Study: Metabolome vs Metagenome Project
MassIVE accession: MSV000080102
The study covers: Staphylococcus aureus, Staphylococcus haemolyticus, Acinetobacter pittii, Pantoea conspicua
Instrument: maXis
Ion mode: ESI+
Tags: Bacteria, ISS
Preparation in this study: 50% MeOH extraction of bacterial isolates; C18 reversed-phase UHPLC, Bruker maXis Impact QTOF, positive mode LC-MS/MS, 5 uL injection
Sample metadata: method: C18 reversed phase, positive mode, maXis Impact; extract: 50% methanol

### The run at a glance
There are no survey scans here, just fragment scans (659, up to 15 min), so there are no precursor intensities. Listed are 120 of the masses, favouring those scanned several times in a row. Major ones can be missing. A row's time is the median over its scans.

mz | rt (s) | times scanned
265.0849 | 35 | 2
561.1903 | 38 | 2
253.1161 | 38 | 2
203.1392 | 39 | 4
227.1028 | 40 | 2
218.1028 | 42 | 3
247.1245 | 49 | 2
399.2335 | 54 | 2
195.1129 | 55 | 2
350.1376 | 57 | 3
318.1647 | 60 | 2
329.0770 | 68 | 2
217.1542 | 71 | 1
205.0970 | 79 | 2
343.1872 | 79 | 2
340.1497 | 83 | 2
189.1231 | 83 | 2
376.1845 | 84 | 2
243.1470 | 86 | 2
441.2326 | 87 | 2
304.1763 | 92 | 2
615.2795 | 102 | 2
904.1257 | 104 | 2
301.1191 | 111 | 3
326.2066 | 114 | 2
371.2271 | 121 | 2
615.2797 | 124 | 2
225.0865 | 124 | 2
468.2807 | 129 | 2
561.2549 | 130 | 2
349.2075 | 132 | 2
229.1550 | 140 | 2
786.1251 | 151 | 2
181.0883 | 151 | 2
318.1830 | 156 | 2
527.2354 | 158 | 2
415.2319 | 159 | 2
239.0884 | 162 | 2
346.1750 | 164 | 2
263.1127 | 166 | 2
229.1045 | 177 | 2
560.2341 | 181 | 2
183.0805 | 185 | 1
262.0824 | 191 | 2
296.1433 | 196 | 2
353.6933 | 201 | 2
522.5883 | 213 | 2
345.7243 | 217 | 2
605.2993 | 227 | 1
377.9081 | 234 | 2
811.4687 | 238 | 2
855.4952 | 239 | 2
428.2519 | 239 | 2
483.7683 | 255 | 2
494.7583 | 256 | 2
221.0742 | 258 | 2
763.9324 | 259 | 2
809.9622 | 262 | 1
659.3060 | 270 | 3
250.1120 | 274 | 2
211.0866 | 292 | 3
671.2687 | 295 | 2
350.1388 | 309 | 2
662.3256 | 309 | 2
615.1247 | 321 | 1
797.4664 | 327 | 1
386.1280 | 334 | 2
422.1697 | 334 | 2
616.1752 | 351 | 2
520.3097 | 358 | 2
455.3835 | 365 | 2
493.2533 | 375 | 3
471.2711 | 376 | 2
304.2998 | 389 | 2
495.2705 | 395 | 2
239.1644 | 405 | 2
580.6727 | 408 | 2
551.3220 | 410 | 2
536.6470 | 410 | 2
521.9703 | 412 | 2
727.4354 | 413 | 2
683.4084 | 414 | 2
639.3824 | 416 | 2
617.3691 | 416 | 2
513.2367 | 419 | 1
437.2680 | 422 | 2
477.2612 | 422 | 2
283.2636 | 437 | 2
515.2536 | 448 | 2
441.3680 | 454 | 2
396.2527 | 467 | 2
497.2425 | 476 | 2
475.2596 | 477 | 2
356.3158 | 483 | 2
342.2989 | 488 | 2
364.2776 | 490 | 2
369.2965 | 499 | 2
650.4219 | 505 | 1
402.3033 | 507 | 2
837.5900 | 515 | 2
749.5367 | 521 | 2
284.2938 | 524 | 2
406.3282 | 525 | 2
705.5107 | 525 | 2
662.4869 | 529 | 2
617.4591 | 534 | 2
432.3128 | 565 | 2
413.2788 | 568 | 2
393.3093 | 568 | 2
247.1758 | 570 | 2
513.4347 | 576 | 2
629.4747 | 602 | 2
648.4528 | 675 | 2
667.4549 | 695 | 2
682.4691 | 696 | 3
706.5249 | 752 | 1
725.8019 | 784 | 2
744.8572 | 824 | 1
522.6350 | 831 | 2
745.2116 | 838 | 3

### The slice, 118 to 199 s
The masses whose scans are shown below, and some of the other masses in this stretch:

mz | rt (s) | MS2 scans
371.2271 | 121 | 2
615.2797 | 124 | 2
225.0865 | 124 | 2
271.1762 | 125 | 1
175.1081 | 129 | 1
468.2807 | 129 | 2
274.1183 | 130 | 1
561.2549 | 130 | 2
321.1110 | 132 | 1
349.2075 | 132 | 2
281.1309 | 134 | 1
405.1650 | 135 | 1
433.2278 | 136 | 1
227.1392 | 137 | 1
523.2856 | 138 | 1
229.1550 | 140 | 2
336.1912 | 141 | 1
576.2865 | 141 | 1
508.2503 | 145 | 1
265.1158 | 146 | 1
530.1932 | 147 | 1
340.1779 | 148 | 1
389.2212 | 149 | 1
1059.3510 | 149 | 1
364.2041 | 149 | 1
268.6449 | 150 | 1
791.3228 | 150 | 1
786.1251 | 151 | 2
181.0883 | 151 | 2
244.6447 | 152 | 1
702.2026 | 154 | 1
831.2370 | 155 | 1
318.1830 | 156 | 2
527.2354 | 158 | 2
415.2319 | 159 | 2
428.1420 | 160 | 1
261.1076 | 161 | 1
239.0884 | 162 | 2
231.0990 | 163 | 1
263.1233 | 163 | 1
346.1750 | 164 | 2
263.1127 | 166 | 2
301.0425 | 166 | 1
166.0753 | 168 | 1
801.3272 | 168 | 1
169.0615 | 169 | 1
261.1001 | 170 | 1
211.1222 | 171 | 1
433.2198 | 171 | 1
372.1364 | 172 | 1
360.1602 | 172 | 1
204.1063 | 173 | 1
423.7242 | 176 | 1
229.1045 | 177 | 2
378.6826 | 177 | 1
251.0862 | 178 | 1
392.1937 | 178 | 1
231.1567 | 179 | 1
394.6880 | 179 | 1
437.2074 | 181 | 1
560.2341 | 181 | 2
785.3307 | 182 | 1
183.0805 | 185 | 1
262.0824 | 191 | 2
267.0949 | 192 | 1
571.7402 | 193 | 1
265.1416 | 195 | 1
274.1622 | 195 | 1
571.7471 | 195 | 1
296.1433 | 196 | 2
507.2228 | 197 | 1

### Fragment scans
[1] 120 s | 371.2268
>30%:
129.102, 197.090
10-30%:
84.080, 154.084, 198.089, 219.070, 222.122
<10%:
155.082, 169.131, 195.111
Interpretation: By mass alone: 84.080 C5H10N+.

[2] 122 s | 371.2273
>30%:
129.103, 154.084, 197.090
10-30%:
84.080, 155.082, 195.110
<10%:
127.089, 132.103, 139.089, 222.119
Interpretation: By mass alone: 132.103 C6H14NO2+, 129.103 C6H13N2O+, 84.080 C5H10N+.

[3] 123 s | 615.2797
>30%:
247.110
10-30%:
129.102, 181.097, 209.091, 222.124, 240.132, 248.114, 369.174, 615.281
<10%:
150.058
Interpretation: C26H43N6O9S+; most likely C26H42N6O9S as [M+H]+. No structure assigned. Estimated probability 0.92.
Structure candidates for C26H42N6O9S [M+H]+, most likely first: CSCCC(NC(=O)C1CCCN1C(=O)C(CCC(=O)O)NC(=O)C(CCCCN)NC(=O)C1CCC(=O)N1)C(=O)O (in silico), p=23%; not listed, p=77%
Peak assignments: m/z 129.102 C6H13N2O+; m/z 150.058 C5H12NO2S+; m/z 181.097 C9H13N2O2+; m/z 222.124 C11H16N3O2+; m/z 615.281 C26H43N6O9S+ (precursor)

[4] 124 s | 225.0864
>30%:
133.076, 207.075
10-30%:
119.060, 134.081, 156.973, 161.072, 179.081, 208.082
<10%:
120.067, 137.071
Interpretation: C10H13N2O4+; most likely C10H12N2O4 as [M+H]+. No structure assigned. Estimated probability 0.82.
Structure candidates for C10H12N2O4 [M+H]+, most likely first: 3-[5-(2-carboxyethyl)pyrazin-2-yl]propanoic acid, O=C(O)CCc1cnc(CCC(=O)O)cn1, p=40%; not listed, p=60%
Peak assignments: m/z 119.060 C7H7N2+ (C3H6O4 lost); m/z 133.076 C8H9N2+ (C2H4O4 lost); m/z 137.071 C7H9N2O+ (C3H4O3 lost); m/z 161.072 C9H9N2O+ (CH2O2 + H2O lost); m/z 179.081 C9H11N2O2+ (CH2O2 lost)

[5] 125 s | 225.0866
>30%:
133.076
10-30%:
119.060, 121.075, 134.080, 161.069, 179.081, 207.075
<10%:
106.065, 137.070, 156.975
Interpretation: C10H13N2O4+; most likely C10H12N2O4 as [M+H]+. No structure assigned. Estimated probability 0.79.
Structure candidates for C10H12N2O4 [M+H]+, most likely first: 3-[5-(2-carboxyethyl)pyrazin-2-yl]propanoic acid, O=C(O)CCc1cnc(CCC(=O)O)cn1, p=39%; not listed, p=61%
Peak assignments: m/z 106.065 C7H8N+ (C3H5NO4 lost); m/z 119.060 C7H7N2+ (C3H6O4 lost); m/z 121.075 C7H9N2+ (C3H4O4 lost); m/z 133.076 C8H9N2+ (C2H4O4 lost); m/z 179.081 C9H11N2O2+ (CH2O2 lost)

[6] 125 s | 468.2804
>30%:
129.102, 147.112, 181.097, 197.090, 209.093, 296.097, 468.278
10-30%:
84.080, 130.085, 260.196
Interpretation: C22H38N5O6+; most likely C22H37N5O6 as [M+H]+. No structure assigned. Estimated probability 0.82.
Structure candidates for C22H37N5O6 [M+H]+, most likely first: CC(C)CC(NC(=O)C1CCCN1C(=O)C1CCC(=O)N1)C(=O)NC(CCCCN)C(=O)O (in silico), p=13%; CCC(C)C(NC(=O)C1CCCN1C(=O)C1CCC(=O)N1)C(=O)NC(CCCCN)C(=O)O (in silico), p=5%; not listed, p=82%
Peak assignments: m/z 84.080 C5H10N+; m/z 129.102 C6H13N2O+; m/z 147.112 C6H15N2O2+; m/z 181.097 C9H13N2O2+; m/z 209.093 C10H13N2O3+; m/z 260.196 C12H26N3O3+; m/z 296.097 C11H14N5O5+ (C11H24O lost); m/z 468.278 C22H38N5O6+ (precursor)

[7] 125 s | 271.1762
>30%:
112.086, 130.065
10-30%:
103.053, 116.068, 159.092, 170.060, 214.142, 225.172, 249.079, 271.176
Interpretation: Candidate ion formulas, none certain: C12H23N4O3+ 0.15. By mass alone: 112.086 C5H10N3+.

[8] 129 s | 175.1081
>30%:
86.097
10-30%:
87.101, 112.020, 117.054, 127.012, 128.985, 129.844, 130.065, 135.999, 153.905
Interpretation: Composition C7H15N2O3+; not identified further. Estimated probability 0.94.
Peak assignments: m/z 86.097 C5H12N+ (C2H3NO3 lost); m/z 117.054 C5H9O3+ (C2H6N2 lost)

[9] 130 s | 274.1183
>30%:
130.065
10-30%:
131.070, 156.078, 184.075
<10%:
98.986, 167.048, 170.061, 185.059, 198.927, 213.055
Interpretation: C14H16N3O3+; most likely C14H15N3O3 as [M+H]+. No structure assigned. Estimated probability 0.76.
Peak assignments: m/z 130.065 C9H8N+ (C5H8N2O3 lost); m/z 170.061 C11H8NO+ (C3H8N2O2 lost); m/z 184.075 C12H10NO+ (C2H6N2O2 lost); m/z 185.059 C12H9O2+ (C2H7N3O lost); m/z 213.055 C13H9O3+ (CH7N3 lost)

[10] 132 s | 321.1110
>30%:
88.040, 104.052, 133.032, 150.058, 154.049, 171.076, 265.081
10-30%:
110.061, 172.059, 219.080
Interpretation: C12H21N2O6S+; most likely C12H20N2O6S as [M+H]+. No structure assigned. Estimated probability 0.82.
Structure candidates for C12H20N2O6S [M+H]+, most likely first: CCC(=O)NC(CC(=O)O)C(=O)NC(CCSC)C(=O)O (in silico), p=9%; CCC(=O)NC(CCSC)C(=O)NC(CC(=O)O)C(=O)O (in silico), p=3%; not listed, p=88%
Peak assignments: m/z 88.040 C3H6NO2+; m/z 104.052 C4H10NS+; m/z 133.032 C5H9O2S+ (C7H12N2O4 lost); m/z 150.058 C5H12NO2S+ (C7H9NO4 lost); m/z 171.076 C7H11N2O3+ (C5H10O3S lost); m/z 172.059 C7H10NO4+ (C5H11NO2S lost); m/z 219.080 C8H15N2O3S+ (C4H6O3 lost)

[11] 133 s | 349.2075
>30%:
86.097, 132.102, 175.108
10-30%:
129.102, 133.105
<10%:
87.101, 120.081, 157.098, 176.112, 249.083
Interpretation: Composition C14H29N4O6+; not identified further. Estimated probability 0.99.
Peak assignments: m/z 86.097 C5H12N+; m/z 129.102 C6H13N2O+; m/z 132.102 C6H14NO2+; m/z 157.098 C7H13N2O2+ (C7H16N2O4 lost); m/z 175.108 C7H15N2O3+ (C7H14N2O3 lost)

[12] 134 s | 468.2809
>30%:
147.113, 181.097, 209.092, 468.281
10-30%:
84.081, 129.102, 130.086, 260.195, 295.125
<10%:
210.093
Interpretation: C22H38N5O6+; most likely C22H37N5O6 as [M+H]+. No structure assigned. Estimated probability 0.87.
Structure candidates for C22H37N5O6 [M+H]+, most likely first: CC(C)CC(NC(=O)C1CCCN1C(=O)C1CCC(=O)N1)C(=O)NC(CCCCN)C(=O)O (in silico), p=13%; CCC(C)C(NC(=O)C1CCCN1C(=O)C1CCC(=O)N1)C(=O)NC(CCCCN)C(=O)O (in silico), p=5%; not listed, p=82%
Peak assignments: m/z 84.081 C5H10N+; m/z 129.102 C6H13N2O+; m/z 130.086 C6H12NO2+; m/z 147.113 C6H15N2O2+; m/z 181.097 C9H13N2O2+; m/z 209.092 C10H13N2O3+; m/z 260.195 C12H26N3O3+; m/z 468.281 C22H38N5O6+ (precursor)

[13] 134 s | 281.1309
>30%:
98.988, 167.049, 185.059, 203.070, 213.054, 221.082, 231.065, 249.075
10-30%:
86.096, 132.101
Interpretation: By mass alone: 86.096 C5H12N+.

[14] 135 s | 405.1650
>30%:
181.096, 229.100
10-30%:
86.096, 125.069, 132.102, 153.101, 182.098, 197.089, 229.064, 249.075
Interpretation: By mass alone: 132.102 C6H14NO2+, 86.096 C5H12N+.

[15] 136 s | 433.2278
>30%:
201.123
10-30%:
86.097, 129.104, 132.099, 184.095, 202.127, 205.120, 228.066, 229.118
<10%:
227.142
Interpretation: By mass alone: 86.097 C5H12N+.

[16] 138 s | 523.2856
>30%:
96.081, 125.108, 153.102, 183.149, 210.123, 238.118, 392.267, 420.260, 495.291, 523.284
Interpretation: Losses from the precursor: CO to 495.291. By mass alone: 153.102 C8H13N2O+, 125.108 C7H13N2+, 96.081 C6H10N+.

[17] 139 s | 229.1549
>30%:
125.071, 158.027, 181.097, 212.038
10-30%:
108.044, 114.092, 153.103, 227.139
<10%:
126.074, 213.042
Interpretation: Ion formula probably C11H21N2O3+. A better scan would help confirm this. Estimated probability 0.76.
Peak assignments: m/z 108.044 C6H6NO+; m/z 125.071 C6H9N2O+ (C5H12O2 lost); m/z 181.097 C9H13N2O2+

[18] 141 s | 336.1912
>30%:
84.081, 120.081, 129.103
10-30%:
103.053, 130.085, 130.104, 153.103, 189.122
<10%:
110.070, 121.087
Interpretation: Ion formula probably C17H26N3O4+. Estimated probability 0.58.
Structure candidates for C17H25N3O4 [M+H]+, most likely first: CC(=O)NC(Cc1ccccc1)C(=O)NC(CCCCN)C(=O)O, p=22%; CC(=O)NCCCCC(NC(=O)C(N)Cc1ccccc1)C(=O)O (in silico), p=3%; not listed, p=75%
Peak assignments: m/z 84.081 C5H10N+; m/z 103.053 C8H7+; m/z 120.081 C8H10N+; m/z 129.103 C6H13N2O+; m/z 130.085 C6H12NO2+; m/z 153.103 C8H13N2O+ (C9H13NO3 lost); m/z 189.122 C8H17N2O3+ (C9H9NO lost)

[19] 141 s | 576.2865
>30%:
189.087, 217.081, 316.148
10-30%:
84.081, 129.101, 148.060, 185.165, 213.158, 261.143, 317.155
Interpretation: C24H42N5O11+; most likely C24H41N5O11 as [M+H]+. No structure assigned. Estimated probability 0.74.
Structure candidates for C24H41N5O11 [M+H]+, most likely first: CC(C)CC(NC(=O)C(NC(=O)C(NC(=O)C(N)CC(=O)O)C(C)O)C(C)C)C(=O)NC(CCC(=O)O)C(=O)O, p=18%; not listed, p=82%
Peak assignments: m/z 84.081 C5H10N+; m/z 129.101 C6H13N2O+; m/z 148.060 C5H10NO4+; m/z 185.165 C10H21N2O+; m/z 189.087 C7H13N2O4+; m/z 217.081 C8H13N2O5+; m/z 317.155 C10H25N2O9+

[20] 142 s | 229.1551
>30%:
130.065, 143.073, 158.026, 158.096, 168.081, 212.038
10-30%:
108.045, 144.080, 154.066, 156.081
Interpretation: Ion formula probably C11H21N2O3+. A better scan would help confirm this. Much of the strong signal is not assigned to this ion.

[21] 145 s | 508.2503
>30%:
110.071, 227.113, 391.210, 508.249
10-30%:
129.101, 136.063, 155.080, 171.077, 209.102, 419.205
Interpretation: Not annotated.

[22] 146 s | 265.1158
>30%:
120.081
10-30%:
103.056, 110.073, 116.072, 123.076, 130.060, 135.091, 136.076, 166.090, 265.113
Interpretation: By mass alone: 136.076 C8H10NO+, 135.091 C8H11N2+, 120.081 C8H10N+.

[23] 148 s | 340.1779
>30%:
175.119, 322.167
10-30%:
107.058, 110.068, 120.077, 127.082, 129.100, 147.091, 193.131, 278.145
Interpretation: Candidate ion formulas, none certain: C18H22N5O2+ 0.09. Losses from the precursor: H2O to 322.167. By mass alone: 147.091 C9H11N2+.

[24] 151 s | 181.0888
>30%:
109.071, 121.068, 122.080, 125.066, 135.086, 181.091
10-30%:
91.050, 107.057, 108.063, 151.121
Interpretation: Losses from the precursor: C2H4O2 to 121.068.

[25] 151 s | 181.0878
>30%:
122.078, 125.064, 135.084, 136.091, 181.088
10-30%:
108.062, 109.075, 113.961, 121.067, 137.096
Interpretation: Losses from the precursor: C2H4O2 to 121.067.

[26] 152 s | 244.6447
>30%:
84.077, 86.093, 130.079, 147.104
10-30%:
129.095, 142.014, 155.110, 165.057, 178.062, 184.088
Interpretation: No confident match or formula.

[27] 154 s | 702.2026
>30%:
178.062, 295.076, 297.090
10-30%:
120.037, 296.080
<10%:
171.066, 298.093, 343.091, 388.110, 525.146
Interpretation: No annotation.

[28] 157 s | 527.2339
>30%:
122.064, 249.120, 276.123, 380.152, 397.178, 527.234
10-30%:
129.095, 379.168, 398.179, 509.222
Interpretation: Ion C25H29F2N8O3+; neutral C25H28F2N8O3, RDBE 15; structure open.
Peak assignments: m/z 509.222 C25H27F2N8O2+ (H2O lost); m/z 527.234 C25H29F2N8O3+ (precursor)

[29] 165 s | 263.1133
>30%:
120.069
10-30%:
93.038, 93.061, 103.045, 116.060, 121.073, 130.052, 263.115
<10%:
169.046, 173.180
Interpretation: Unknown.

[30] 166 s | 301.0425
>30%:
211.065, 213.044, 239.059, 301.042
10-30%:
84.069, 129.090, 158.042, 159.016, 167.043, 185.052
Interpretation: Unassigned.

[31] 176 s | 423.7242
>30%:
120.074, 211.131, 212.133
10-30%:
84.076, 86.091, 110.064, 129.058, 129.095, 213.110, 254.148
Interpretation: Unassigned.

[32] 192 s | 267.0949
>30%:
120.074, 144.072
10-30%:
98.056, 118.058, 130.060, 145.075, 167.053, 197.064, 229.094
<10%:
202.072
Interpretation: Not annotated.

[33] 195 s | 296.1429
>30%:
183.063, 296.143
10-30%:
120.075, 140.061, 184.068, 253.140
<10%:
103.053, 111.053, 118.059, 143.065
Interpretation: By mass alone: 103.053 C8H7+.

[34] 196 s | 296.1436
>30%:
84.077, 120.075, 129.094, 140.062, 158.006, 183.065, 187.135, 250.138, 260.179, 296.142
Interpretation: Losses from the precursor: CH2O2 to 250.138.

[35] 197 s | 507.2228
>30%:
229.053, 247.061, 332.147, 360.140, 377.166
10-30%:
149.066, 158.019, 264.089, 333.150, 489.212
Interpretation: Candidate ion formulas, none certain: C25H30F3N4O4+ 0.15. Losses from the precursor: H2O to 489.212.

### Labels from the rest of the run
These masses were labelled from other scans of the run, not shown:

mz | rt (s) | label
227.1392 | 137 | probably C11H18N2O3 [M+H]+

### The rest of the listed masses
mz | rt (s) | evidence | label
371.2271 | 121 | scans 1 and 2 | unknown
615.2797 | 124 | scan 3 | probably C26H42N6O9S [M+H]+
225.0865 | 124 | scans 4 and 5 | probably C10H12N2O4 [M+H]+
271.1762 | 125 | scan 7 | unknown
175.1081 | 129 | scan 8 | C7H15N2O3+
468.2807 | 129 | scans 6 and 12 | probably C22H37N5O6 [M+H]+
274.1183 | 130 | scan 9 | probably C14H15N3O3 [M+H]+
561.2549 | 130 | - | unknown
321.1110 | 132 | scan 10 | probably C12H20N2O6S [M+H]+
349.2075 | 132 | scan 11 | C14H29N4O6+
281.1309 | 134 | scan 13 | unknown
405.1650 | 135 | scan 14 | unknown
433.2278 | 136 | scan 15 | unknown
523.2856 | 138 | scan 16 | unknown
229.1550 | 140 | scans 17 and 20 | tentatively C11H21N2O3+
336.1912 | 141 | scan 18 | tentatively C17H26N3O4+
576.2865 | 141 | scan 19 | probably C24H41N5O11 [M+H]+
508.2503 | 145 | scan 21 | unknown
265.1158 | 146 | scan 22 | unknown
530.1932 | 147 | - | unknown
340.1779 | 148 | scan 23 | unknown
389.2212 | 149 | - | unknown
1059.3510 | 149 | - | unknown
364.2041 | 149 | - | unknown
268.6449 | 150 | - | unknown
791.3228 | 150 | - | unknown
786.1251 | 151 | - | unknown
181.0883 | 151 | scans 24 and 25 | unknown
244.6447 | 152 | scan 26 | unknown
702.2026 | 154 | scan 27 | unknown
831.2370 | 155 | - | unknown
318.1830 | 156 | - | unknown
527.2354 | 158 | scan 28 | C25H29F2N8O3+
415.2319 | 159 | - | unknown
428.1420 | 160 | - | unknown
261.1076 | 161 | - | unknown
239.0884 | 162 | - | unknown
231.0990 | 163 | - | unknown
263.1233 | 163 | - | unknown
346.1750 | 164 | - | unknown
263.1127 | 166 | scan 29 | unknown
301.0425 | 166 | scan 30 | unknown
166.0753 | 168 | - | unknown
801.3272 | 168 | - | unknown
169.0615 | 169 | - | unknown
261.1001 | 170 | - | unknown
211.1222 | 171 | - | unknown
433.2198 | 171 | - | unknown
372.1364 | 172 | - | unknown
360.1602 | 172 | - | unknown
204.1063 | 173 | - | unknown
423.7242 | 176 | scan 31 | unknown
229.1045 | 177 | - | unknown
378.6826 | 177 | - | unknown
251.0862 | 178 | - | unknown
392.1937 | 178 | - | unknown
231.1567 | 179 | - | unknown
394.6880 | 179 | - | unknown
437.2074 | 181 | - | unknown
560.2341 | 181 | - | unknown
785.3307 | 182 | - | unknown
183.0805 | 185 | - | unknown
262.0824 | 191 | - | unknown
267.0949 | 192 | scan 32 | unknown
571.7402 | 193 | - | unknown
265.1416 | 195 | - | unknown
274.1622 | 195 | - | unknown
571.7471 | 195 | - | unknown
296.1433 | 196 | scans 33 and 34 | unknown
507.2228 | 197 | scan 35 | unknown